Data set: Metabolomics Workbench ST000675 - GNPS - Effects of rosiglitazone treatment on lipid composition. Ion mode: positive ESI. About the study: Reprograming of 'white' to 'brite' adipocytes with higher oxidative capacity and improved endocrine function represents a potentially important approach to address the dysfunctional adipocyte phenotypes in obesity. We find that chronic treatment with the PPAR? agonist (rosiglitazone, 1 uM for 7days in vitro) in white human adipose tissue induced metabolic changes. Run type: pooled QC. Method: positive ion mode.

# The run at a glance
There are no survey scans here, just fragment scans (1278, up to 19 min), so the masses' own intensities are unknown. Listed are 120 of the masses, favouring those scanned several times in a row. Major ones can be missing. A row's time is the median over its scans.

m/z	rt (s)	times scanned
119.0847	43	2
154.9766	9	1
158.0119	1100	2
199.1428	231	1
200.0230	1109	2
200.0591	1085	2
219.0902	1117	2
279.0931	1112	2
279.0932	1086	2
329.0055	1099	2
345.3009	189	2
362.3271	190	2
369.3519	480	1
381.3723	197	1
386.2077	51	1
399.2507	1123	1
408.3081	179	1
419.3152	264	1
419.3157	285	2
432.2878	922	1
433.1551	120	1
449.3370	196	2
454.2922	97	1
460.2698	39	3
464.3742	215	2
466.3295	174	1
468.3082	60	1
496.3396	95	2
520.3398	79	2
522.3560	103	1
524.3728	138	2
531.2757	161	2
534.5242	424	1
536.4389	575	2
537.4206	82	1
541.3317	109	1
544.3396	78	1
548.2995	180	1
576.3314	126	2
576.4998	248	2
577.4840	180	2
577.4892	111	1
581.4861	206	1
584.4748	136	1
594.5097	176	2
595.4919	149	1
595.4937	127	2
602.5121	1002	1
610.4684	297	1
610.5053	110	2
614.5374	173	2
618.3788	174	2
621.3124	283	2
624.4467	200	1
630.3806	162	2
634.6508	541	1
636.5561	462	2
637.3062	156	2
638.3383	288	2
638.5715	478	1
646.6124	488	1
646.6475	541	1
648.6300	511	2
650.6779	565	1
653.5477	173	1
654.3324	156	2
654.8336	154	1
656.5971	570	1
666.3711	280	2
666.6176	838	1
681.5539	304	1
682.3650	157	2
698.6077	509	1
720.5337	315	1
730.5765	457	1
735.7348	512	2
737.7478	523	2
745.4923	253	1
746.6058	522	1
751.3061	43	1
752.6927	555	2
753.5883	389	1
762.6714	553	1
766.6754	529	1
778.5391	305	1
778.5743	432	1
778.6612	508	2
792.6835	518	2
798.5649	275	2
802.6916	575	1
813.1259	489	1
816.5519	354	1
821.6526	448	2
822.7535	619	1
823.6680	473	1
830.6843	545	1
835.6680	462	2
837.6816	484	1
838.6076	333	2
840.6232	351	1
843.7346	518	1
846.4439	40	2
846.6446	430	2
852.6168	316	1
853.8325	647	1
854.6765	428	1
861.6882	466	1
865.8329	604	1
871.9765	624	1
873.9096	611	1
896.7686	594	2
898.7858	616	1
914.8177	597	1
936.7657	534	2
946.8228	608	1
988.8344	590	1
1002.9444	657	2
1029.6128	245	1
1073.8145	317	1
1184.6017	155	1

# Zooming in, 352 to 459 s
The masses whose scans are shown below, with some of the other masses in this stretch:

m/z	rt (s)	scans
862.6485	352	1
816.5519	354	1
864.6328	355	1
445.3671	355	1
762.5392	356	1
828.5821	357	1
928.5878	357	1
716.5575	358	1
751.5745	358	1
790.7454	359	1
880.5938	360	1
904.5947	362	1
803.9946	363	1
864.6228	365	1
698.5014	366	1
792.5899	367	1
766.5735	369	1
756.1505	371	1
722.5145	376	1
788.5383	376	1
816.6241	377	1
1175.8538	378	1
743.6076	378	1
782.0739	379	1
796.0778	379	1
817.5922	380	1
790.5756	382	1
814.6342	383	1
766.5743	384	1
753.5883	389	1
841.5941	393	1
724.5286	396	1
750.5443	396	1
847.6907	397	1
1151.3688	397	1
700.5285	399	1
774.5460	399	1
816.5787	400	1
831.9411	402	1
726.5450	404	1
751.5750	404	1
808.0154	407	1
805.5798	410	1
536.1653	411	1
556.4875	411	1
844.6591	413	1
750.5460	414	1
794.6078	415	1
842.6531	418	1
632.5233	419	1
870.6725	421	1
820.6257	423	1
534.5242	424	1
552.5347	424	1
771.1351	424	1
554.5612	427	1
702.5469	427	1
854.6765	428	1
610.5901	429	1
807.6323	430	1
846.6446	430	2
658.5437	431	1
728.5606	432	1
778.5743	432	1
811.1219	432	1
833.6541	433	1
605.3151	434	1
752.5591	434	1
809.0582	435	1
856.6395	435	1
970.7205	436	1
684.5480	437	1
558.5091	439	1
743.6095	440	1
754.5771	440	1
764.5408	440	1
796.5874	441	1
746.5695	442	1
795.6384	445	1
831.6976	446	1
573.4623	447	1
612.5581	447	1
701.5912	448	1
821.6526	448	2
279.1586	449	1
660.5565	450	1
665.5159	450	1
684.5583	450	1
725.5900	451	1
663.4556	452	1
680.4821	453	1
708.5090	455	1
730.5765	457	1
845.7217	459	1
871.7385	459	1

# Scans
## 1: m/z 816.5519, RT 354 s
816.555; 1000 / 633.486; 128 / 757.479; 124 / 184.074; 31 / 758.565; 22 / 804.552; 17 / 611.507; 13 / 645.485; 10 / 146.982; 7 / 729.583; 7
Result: C45H80NNaO8P+; most likely C45H80NO8P as [M+Na]+. No structure assigned. Confidence 0.87. Class: Glycerophospholipids.
Peak assignments:
m/z 146.982 C2H5NaO4P+
m/z 757.479 C42H71NaO8P+ loss of C3H9N
m/z 816.555 C45H80NNaO8P+ precursor

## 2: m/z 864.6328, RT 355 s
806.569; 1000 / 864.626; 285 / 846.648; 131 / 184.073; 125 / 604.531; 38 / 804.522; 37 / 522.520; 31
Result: A weak lead: Hex2Cer 34:1;O2, C46H87NO13, [M+H]+. What was isolated is the M+2 isotope of that ion. Confidence 0.51.

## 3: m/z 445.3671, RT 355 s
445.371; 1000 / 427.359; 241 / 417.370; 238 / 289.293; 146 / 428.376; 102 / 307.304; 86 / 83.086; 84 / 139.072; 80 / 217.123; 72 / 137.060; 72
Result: Tentative composition C29H49O3+.

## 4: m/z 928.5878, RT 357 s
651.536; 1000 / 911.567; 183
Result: A weak lead: PI 40:6, C49H83O13P, [M+NH4]+. Confidence 0.58.
Peak assignments:
m/z 911.567 C49H84O13P+ loss of NH3

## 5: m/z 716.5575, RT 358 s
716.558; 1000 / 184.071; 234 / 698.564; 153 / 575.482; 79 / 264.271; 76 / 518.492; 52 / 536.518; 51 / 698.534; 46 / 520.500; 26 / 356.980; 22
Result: Tentative composition C40H79NO7P+.

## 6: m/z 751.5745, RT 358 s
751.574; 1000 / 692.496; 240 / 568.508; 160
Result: C41H81N2NaO6P+; most likely C41H81N2O6P as [M+Na]+. No structure assigned. Confidence 0.87. Class: Sphingolipids.
Peak assignments:
m/z 692.496 C38H72NNaO6P+ loss of C3H9N
m/z 751.574 C41H81N2NaO6P+ precursor

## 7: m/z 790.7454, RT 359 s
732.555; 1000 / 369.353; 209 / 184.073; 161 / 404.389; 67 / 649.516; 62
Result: Tentative composition C54H96NO2+. Much of the strong signal is not assigned to this ion.

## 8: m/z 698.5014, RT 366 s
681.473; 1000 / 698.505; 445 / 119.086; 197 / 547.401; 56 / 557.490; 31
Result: Tentative composition C42H68NO7+. Confidence 0.58.
Possible structures for C42H64O7 [M+NH4]+ (probability):
0.14 CCCCCCCCCCCCCCCCCC(=O)OCC(O)C1OC(c2ccc(C)c(C)c2)OC2COC(c3ccc(C)c(C)c3)OC21
0.86 none of these
Peak assignments:
m/z 119.086 C9H11+
m/z 547.401 C33H55O6+
m/z 681.473 C42H65O7+ loss of NH3
m/z 698.505 C42H68NO7+ precursor

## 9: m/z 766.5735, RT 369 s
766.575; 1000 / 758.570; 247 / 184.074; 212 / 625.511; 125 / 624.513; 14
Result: [M+H]+ of PC O-36:5, C44H80NO7P (rule-based lipid annotation).
Peak assignments:
m/z 184.074 C5H15NO4P+
m/z 624.513 C37H71NO4P+
m/z 766.575 C44H81NO7P+ precursor

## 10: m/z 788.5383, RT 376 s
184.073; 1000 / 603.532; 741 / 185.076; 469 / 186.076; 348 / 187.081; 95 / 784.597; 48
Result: Likely the lipid PS 36:2 (C42H78NO10P, [M+H]+). Confidence 0.90.
Peak assignments:
m/z 184.073 C5H15NO4P+
m/z 186.076 C8H12NO4+

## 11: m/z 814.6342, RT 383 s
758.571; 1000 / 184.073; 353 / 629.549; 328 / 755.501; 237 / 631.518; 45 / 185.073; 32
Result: Tentative composition C46H89NO8P+. Confidence 0.65.
Peak assignments:
m/z 184.073 C5H15NO4P+
m/z 629.549 C41H73O4+
m/z 758.571 C42H81NO8P+ loss of C4H8

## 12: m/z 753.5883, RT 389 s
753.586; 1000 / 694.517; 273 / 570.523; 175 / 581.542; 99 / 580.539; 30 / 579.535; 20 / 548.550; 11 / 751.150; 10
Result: C41H83N2NaO6P+; most likely C41H83N2O6P as [M+Na]+. No structure assigned. Confidence 0.84. Class: Sphingolipids.
Peak assignments:
m/z 694.517 C38H74NNaO6P+ loss of C3H9N
m/z 753.586 C41H83N2NaO6P+ precursor

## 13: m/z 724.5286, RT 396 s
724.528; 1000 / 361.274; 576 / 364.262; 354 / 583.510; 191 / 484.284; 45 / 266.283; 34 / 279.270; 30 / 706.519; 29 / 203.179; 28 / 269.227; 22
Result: A weak lead: PE O-36:5, C41H74NO7P, [M+H]+. Confidence 0.59.
Peak assignments:
m/z 203.179 C15H23+
m/z 266.283 C18H36N+
m/z 279.270 C19H35O+
m/z 361.274 C23H37O3+
m/z 484.284 C25H43NO6P+
m/z 583.510 C39H67O3+
m/z 706.519 C41H73NO6P+ loss of H2O
m/z 724.528 C41H75NO7P+ precursor

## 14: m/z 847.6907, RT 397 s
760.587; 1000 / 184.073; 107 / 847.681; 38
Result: Likely the lipid PC 39:1 (C47H92NO8P, [M+NH4]+). A better scan would help confirm this. Confidence 0.80.
Peak assignments:
m/z 184.073 C5H15NO4P+
m/z 760.587 C42H83NO8P+ loss of C5H13N
m/z 847.681 C47H96N2O8P+ precursor

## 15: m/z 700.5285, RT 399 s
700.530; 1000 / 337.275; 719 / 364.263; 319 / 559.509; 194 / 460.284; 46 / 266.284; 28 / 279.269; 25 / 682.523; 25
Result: A weak lead: PE O-34:3, C39H74NO7P, [M+H]+. Confidence 0.58.
Peak assignments:
m/z 337.275 C21H37O3+
m/z 460.284 C23H43NO6P+
m/z 559.509 C37H67O3+
m/z 700.530 C39H75NO7P+ precursor

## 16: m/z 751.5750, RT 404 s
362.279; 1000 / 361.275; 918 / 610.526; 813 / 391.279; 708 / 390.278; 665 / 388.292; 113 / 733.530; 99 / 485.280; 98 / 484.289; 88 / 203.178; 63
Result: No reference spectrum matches. Formula candidates: C43H80N2O6P+ 0.12.

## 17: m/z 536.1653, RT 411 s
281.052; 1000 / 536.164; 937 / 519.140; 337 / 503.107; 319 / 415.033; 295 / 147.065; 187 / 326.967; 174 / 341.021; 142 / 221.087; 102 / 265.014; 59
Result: Likely siloxane background ion. Confidence 0.95.

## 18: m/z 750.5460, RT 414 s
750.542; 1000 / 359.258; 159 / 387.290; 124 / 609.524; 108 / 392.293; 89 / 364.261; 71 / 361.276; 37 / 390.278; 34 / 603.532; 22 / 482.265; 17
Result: C43H77NO7P+; most likely C43H76NO7P as [M+H]+. No structure assigned. Confidence 0.90. Class: Glycerophospholipids.
Peak assignments:
m/z 359.258 C23H35O3+
m/z 361.276 C23H37O3+
m/z 364.261 C18H39NO4P+
m/z 387.290 C25H39O3+
m/z 482.265 C25H41NO6P+
m/z 603.532 C39H71O4+
m/z 750.542 C43H77NO7P+ precursor

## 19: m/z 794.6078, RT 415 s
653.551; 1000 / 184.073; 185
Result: A weak lead: PC O-38:5, C46H84NO7P, [M+H]+. Confidence 0.50.
Peak assignments:
m/z 184.073 C5H15NO4P+

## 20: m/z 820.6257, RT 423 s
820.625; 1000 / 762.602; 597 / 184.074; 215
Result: Tentative composition C48H87NO7P+. A better scan would help confirm this.

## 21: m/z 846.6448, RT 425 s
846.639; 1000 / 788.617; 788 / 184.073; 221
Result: Tentative composition C50H89NO7P+. A better scan would help confirm this.

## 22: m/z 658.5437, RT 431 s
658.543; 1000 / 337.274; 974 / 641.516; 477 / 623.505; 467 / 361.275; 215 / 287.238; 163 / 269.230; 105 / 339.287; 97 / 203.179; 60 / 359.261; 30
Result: [M+NH4]+ of DG 18:2_20:4, C41H68O5 (rule-based lipid annotation).
Peak assignments:
m/z 203.179 C15H23+
m/z 287.238 C20H31O+
m/z 337.274 C21H37O3+
m/z 361.275 C23H37O3+
m/z 623.505 C41H67O4+ loss of H2O + NH3
m/z 641.516 C41H69O5+ loss of NH3
m/z 658.543 C41H72NO5+ precursor

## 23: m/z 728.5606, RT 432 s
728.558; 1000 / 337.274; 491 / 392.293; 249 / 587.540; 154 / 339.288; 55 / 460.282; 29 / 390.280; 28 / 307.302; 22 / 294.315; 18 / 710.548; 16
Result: A weak lead: PE O-36:3, C41H78NO7P, [M+H]+. Confidence 0.52.
Peak assignments:
m/z 307.302 C21H39O+
m/z 337.274 C21H37O3+
m/z 339.288 C21H39O3+
m/z 460.282 C23H43NO6P+
m/z 587.540 C39H71O3+
m/z 728.558 C41H79NO7P+ precursor

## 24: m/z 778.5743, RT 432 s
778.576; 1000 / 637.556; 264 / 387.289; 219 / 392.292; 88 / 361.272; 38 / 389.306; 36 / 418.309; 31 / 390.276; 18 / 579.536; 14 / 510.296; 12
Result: A weak lead: PE O-40:6, C45H80NO7P, [M+H]+. Confidence 0.55.
Peak assignments:
m/z 387.289 C25H39O3+
m/z 389.306 C25H41O3+
m/z 390.276 C20H41NO4P+
m/z 392.292 C20H43NO4P+
m/z 510.296 C27H45NO6P+
m/z 579.536 C37H71O4+
m/z 637.556 C43H73O3+
m/z 778.576 C45H81NO7P+ precursor

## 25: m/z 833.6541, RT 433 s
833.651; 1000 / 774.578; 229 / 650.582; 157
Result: Lipid SM 42:3;O2 (C47H91N2O6P, [M+Na]+); chains and positions are not fixed. Confidence 0.97.
Peak assignments:
m/z 774.578 C44H82NNaO6P+ loss of C3H9N
m/z 833.651 C47H91N2NaO6P+ precursor

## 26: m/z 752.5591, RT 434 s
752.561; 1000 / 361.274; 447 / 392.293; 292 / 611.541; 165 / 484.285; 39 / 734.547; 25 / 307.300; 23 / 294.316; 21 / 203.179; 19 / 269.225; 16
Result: Lipid PE O-38:5 (C43H78NO7P, [M+H]+); chains and positions are not fixed. Confidence 0.99.
Peak assignments:
m/z 203.179 C15H23+
m/z 294.316 C20H40N+
m/z 307.300 C21H39O+
m/z 361.274 C23H37O3+
m/z 484.285 C25H43NO6P+
m/z 611.541 C41H71O3+
m/z 734.547 C43H77NO6P+ loss of H2O
m/z 752.561 C43H79NO7P+ precursor

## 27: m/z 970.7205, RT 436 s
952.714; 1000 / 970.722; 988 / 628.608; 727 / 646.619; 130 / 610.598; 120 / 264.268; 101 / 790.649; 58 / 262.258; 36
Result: C54H100NO13+; most likely C54H99NO13 as [M+H]+. No structure assigned. Confidence 0.99. Class: Sphingolipids.
Peak assignments:
m/z 264.268 C18H34N+
m/z 628.608 C42H78NO2+
m/z 646.619 C42H80NO3+
m/z 952.714 C54H98NO12+ loss of H2O
m/z 970.722 C54H100NO13+ precursor

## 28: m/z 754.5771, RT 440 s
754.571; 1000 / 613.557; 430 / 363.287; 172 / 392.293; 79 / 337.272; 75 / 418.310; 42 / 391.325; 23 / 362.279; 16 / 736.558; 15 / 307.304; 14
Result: A weak lead: PE O-38:4, C43H80NO7P, [M+H]+. Confidence 0.58.
Peak assignments:
m/z 337.272 C21H37O3+
m/z 363.287 C23H39O3+
m/z 418.310 C22H45NO4P+
m/z 613.557 C41H73O3+
m/z 754.571 C43H81NO7P+ precursor

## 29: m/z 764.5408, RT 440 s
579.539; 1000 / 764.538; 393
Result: Fragments are those of a phosphatidylserine. Mass fits PS 34:0, C40H78NO10P, as [M+H]+. Only the total of carbons and double bonds is known.
Peak assignments:
m/z 579.539 C37H71O4+
m/z 764.538 C40H79NO10P+ precursor

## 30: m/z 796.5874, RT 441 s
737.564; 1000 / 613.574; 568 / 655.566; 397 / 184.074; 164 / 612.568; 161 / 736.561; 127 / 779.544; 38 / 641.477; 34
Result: Tentative composition C45H83NO8P+. Confidence 0.87. Class: Glycerophospholipids.
Peak assignments:
m/z 184.074 C5H15NO4P+
m/z 655.566 C43H75O4+
m/z 736.561 C43H79NO6P+ loss of C2H4O2

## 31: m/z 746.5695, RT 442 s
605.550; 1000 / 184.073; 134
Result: Ion formula C41H81NO8P+; adduct and structure open. Confidence 0.97. Class: Glycerophospholipids.
Peak assignments:
m/z 184.073 C5H15NO4P+
m/z 605.550 C39H73O4+

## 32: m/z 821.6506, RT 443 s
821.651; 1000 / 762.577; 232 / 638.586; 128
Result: C46H91N2NaO6P+; most likely C46H91N2O6P as [M+Na]+. No structure assigned. Confidence 0.98. Class: Sphingolipids.
Peak assignments:
m/z 762.577 C43H82NNaO6P+ loss of C3H9N
m/z 821.651 C46H91N2NaO6P+ precursor

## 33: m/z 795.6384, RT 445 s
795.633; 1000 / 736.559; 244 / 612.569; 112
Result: C44H89N2NaO6P+; most likely C44H89N2O6P as [M+Na]+. No structure assigned. Confidence 0.95. Class: Sphingolipids.
Peak assignments:
m/z 736.559 C41H80NNaO6P+ loss of C3H9N
m/z 795.633 C44H89N2NaO6P+ precursor

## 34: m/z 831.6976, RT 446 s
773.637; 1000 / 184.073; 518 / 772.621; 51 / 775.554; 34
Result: Tentative composition C47H96N2O7P+. A better scan would help confirm this.

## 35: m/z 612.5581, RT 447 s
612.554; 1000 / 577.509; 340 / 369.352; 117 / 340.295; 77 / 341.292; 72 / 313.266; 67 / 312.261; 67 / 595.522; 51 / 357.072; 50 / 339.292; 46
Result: Ion formula C37H74NO5+; adduct and structure open.

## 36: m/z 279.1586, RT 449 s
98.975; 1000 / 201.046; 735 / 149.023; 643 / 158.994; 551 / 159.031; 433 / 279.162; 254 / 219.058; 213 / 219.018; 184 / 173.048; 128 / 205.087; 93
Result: Probably not a sample metabolite as such: calcium adduct ion, CaC10H27N2O4+. Confidence 0.73.

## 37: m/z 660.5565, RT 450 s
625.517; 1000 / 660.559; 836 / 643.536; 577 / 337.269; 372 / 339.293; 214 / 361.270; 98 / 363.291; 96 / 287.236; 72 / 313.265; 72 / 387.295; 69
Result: Ion formula C41H74NO5+; adduct and structure open. Confidence 1.00.
Peak assignments:
m/z 287.236 C20H31O+
m/z 339.293 C24H37N+•
m/z 363.291 C23H39O3+
m/z 625.517 C41H69O4+ loss of H2O + NH3
m/z 660.559 C41H74NO5+ precursor

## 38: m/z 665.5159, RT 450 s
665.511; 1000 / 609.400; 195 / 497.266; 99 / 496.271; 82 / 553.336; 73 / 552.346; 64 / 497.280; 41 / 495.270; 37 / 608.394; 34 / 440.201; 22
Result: Ion formula C41H70NaO5+; adduct and structure open. Another ion of the same compound would help confirm this.

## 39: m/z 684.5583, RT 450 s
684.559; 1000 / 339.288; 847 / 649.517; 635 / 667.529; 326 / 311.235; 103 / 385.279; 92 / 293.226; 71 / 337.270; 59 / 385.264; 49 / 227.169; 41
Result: C43H74NO5+; most likely C43H70O5 as [M+NH4]+. No structure assigned. Confidence 0.96.
Peak assignments:
m/z 293.226 C22H29+
m/z 339.288 C21H39O3+
m/z 649.517 C43H69O4+ loss of H2O + NH3
m/z 667.529 C43H71O5+ loss of NH3
m/z 684.559 C43H74NO5+ precursor

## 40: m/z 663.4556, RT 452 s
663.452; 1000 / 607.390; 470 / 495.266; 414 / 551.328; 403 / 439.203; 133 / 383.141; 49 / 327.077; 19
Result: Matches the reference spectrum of Tris(2,4-di-tert-butylphenyl)phosphate. Formula C42H63O4P, ion [M+H]+, structure CC(C)(C)c1ccc(OP(=O)(Oc2ccc(C(C)(C)C)cc2C(C)(C)C)Oc2ccc(C(C)(C)C)cc2C(C)(C)C)c(C(C)(C)C)c1. Compound class: Organic acids and derivatives / Organic phosphoric acids and derivatives.
Peak assignments:
m/z 383.141 C22H24O4P+
m/z 439.203 C26H32O4P+
m/z 495.266 C30H40O4P+
m/z 551.328 C34H48O4P+
m/z 607.390 C38H56O4P+ loss of C4H8
m/z 663.452 C42H64O4P+ precursor

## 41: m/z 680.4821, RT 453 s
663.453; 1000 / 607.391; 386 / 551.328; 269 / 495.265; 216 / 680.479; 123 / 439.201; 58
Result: Appears at about the same time as scan 40, and the two masses fit one molecule, C42H63O4P, as [M+H]+ there and [M+NH4]+ here. Likely Tris(2,4-di-tert-butylphenyl)phosphate, CC(C)(C)c1ccc(OP(=O)(Oc2ccc(C(C)(C)C)cc2C(C)(C)C)Oc2ccc(C(C)(C)C)cc2C(C)(C)C)c(C(C)(C)C)c1 (C42H63O4P, [M+NH4]+). Confidence 0.73. Class: Organic phosphoric acids and derivatives.
Possible structures for C42H63O4P [M+NH4]+ (probability):
0.73 Tris(2,4-di-tert-butylphenyl)phosphate, CC(C)(C)c1ccc(OP(=O)(Oc2ccc(C(C)(C)C)cc2C(C)(C)C)Oc2ccc(C(C)(C)C)cc2C(C)(C)C)c(C(C)(C)C)c1
0.04 tris(3,5-ditert-butylphenyl) phosphate, CC(C)(C)c1cc(OP(=O)(Oc2cc(C(C)(C)C)cc(C(C)(C)C)c2)Oc2cc(C(C)(C)C)cc(C(C)(C)C)c2)cc(C(C)(C)C)c1
0.23 none of these
Peak assignments:
m/z 439.201 C26H32O4P+
m/z 495.265 C30H40O4P+
m/z 551.328 C34H48O4P+
m/z 607.391 C38H56O4P+ loss of C4H11N
m/z 663.453 C42H64O4P+ loss of NH3
m/z 680.479 C42H67NO4P+ precursor

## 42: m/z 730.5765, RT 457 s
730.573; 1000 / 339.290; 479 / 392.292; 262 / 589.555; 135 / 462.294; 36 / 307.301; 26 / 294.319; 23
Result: A weak lead: PE O-36:2, C41H80NO7P, [M+H]+. Confidence 0.55.
Peak assignments:
m/z 307.301 C21H39O+
m/z 339.290 C21H39O3+
m/z 392.292 C20H43NO4P+
m/z 589.555 C39H73O3+
m/z 730.573 C41H81NO7P+ precursor

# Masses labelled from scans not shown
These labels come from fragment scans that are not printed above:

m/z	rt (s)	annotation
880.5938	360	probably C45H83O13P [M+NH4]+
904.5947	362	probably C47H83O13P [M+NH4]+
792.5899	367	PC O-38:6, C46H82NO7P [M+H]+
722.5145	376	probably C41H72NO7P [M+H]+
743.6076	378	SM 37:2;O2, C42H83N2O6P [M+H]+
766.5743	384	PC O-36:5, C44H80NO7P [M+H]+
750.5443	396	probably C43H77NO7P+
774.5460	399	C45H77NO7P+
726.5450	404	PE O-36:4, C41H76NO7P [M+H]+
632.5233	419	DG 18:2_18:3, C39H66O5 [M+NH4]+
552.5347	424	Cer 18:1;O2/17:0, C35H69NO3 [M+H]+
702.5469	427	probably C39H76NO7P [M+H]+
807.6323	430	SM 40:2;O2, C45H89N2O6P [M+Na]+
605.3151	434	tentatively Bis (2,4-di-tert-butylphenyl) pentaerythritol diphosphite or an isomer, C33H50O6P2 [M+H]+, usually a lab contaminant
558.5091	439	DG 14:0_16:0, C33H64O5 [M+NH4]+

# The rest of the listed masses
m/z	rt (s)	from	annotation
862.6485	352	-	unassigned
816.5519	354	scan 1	probably C45H80NO8P [M+Na]+
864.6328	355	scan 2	perhaps an isotope peak of C46H88NO13+
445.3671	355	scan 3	tentatively C29H49O3+
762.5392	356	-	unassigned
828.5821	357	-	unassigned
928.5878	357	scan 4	tentatively PI 40:6, C49H83O13P [M+NH4]+
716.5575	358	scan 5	tentatively C40H79NO7P+
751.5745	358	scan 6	probably C41H81N2O6P [M+Na]+
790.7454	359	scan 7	tentatively C54H96NO2+ (the spectrum may be mixed)
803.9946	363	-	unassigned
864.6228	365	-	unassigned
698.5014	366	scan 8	tentatively C42H68NO7+
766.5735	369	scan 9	PC O-36:5, C44H80NO7P [M+H]+
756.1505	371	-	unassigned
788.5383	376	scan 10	likely PS 36:2, C42H78NO10P [M+H]+
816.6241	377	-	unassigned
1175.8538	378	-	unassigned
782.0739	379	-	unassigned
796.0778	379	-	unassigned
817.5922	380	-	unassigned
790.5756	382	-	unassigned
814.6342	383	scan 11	tentatively C46H89NO8P+
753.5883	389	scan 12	probably C41H83N2O6P [M+Na]+
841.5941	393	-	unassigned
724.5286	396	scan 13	tentatively PE O-36:5, C41H74NO7P [M+H]+
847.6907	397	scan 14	likely PC 39:1, C47H92NO8P [M+NH4]+
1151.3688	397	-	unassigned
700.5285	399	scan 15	tentatively PE O-34:3, C39H74NO7P [M+H]+
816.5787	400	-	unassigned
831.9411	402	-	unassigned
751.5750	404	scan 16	unassigned
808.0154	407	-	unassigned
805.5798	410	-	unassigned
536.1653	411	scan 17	probably a siloxane background ion
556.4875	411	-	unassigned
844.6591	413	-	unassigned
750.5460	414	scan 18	probably C43H76NO7P [M+H]+
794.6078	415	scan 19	tentatively PC O-38:5, C46H84NO7P [M+H]+
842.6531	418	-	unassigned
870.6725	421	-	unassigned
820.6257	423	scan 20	tentatively C48H87NO7P+
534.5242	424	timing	probably [M+H-H2O]+ of the molecule that gives 552.5347 (Cer 18:1;O2/17:0)
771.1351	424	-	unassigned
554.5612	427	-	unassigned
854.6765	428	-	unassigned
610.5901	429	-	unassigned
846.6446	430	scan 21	tentatively C50H89NO7P+
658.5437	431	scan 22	DG 18:2_20:4, C41H68O5 [M+NH4]+
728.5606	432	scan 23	tentatively PE O-36:3, C41H78NO7P [M+H]+
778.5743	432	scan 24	tentatively PE O-40:6, C45H80NO7P [M+H]+
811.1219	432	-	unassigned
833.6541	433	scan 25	SM 42:3;O2, C47H91N2O6P [M+Na]+
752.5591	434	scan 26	PE O-38:5, C43H78NO7P [M+H]+
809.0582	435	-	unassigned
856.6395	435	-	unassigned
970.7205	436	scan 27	probably C54H99NO13 [M+H]+
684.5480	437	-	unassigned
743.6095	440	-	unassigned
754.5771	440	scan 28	tentatively PE O-38:4, C43H80NO7P [M+H]+
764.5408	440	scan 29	PS 34:0, C40H78NO10P [M+H]+
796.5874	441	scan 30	tentatively C45H83NO8P+
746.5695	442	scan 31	C41H81NO8P+
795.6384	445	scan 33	probably C44H89N2O6P [M+Na]+
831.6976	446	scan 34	tentatively C47H96N2O7P+
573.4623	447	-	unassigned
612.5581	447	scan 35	probably C37H74NO5+
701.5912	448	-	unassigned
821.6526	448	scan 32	probably C46H91N2O6P [M+Na]+
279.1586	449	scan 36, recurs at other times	probably a calcium adduct ion (perhaps background, or a peak's tail)
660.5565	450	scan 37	C41H74NO5+
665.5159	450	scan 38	probably C41H70NaO5+
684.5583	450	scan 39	probably C43H70O5 [M+NH4]+
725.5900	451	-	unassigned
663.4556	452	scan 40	putatively Tris(2,4-di-tert-butylphenyl)phosphate, C42H63O4P [M+H]+, usually a lab contaminant
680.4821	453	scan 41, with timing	probably [M+NH4]+ of the molecule that gives 663.4556 (putatively Tris(2,4-di-tert-butylphenyl)phosphate), usually a lab contaminant
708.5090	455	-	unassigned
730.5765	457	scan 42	tentatively PE O-36:2, C41H80NO7P [M+H]+
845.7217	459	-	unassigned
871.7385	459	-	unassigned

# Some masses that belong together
- At 424 s, 2 masses probably come from one molecule, Cer 18:1;O2/17:0 (C35H69NO3): 552.5347 [M+H]+ and 534.5242 [M+H-H2O]+.
- At 452 s, 2 masses probably come from one molecule, putatively Tris(2,4-di-tert-butylphenyl)phosphate (C42H63O4P), usually a lab contaminant: 663.4556 [M+H]+ and 680.4821 [M+NH4]+.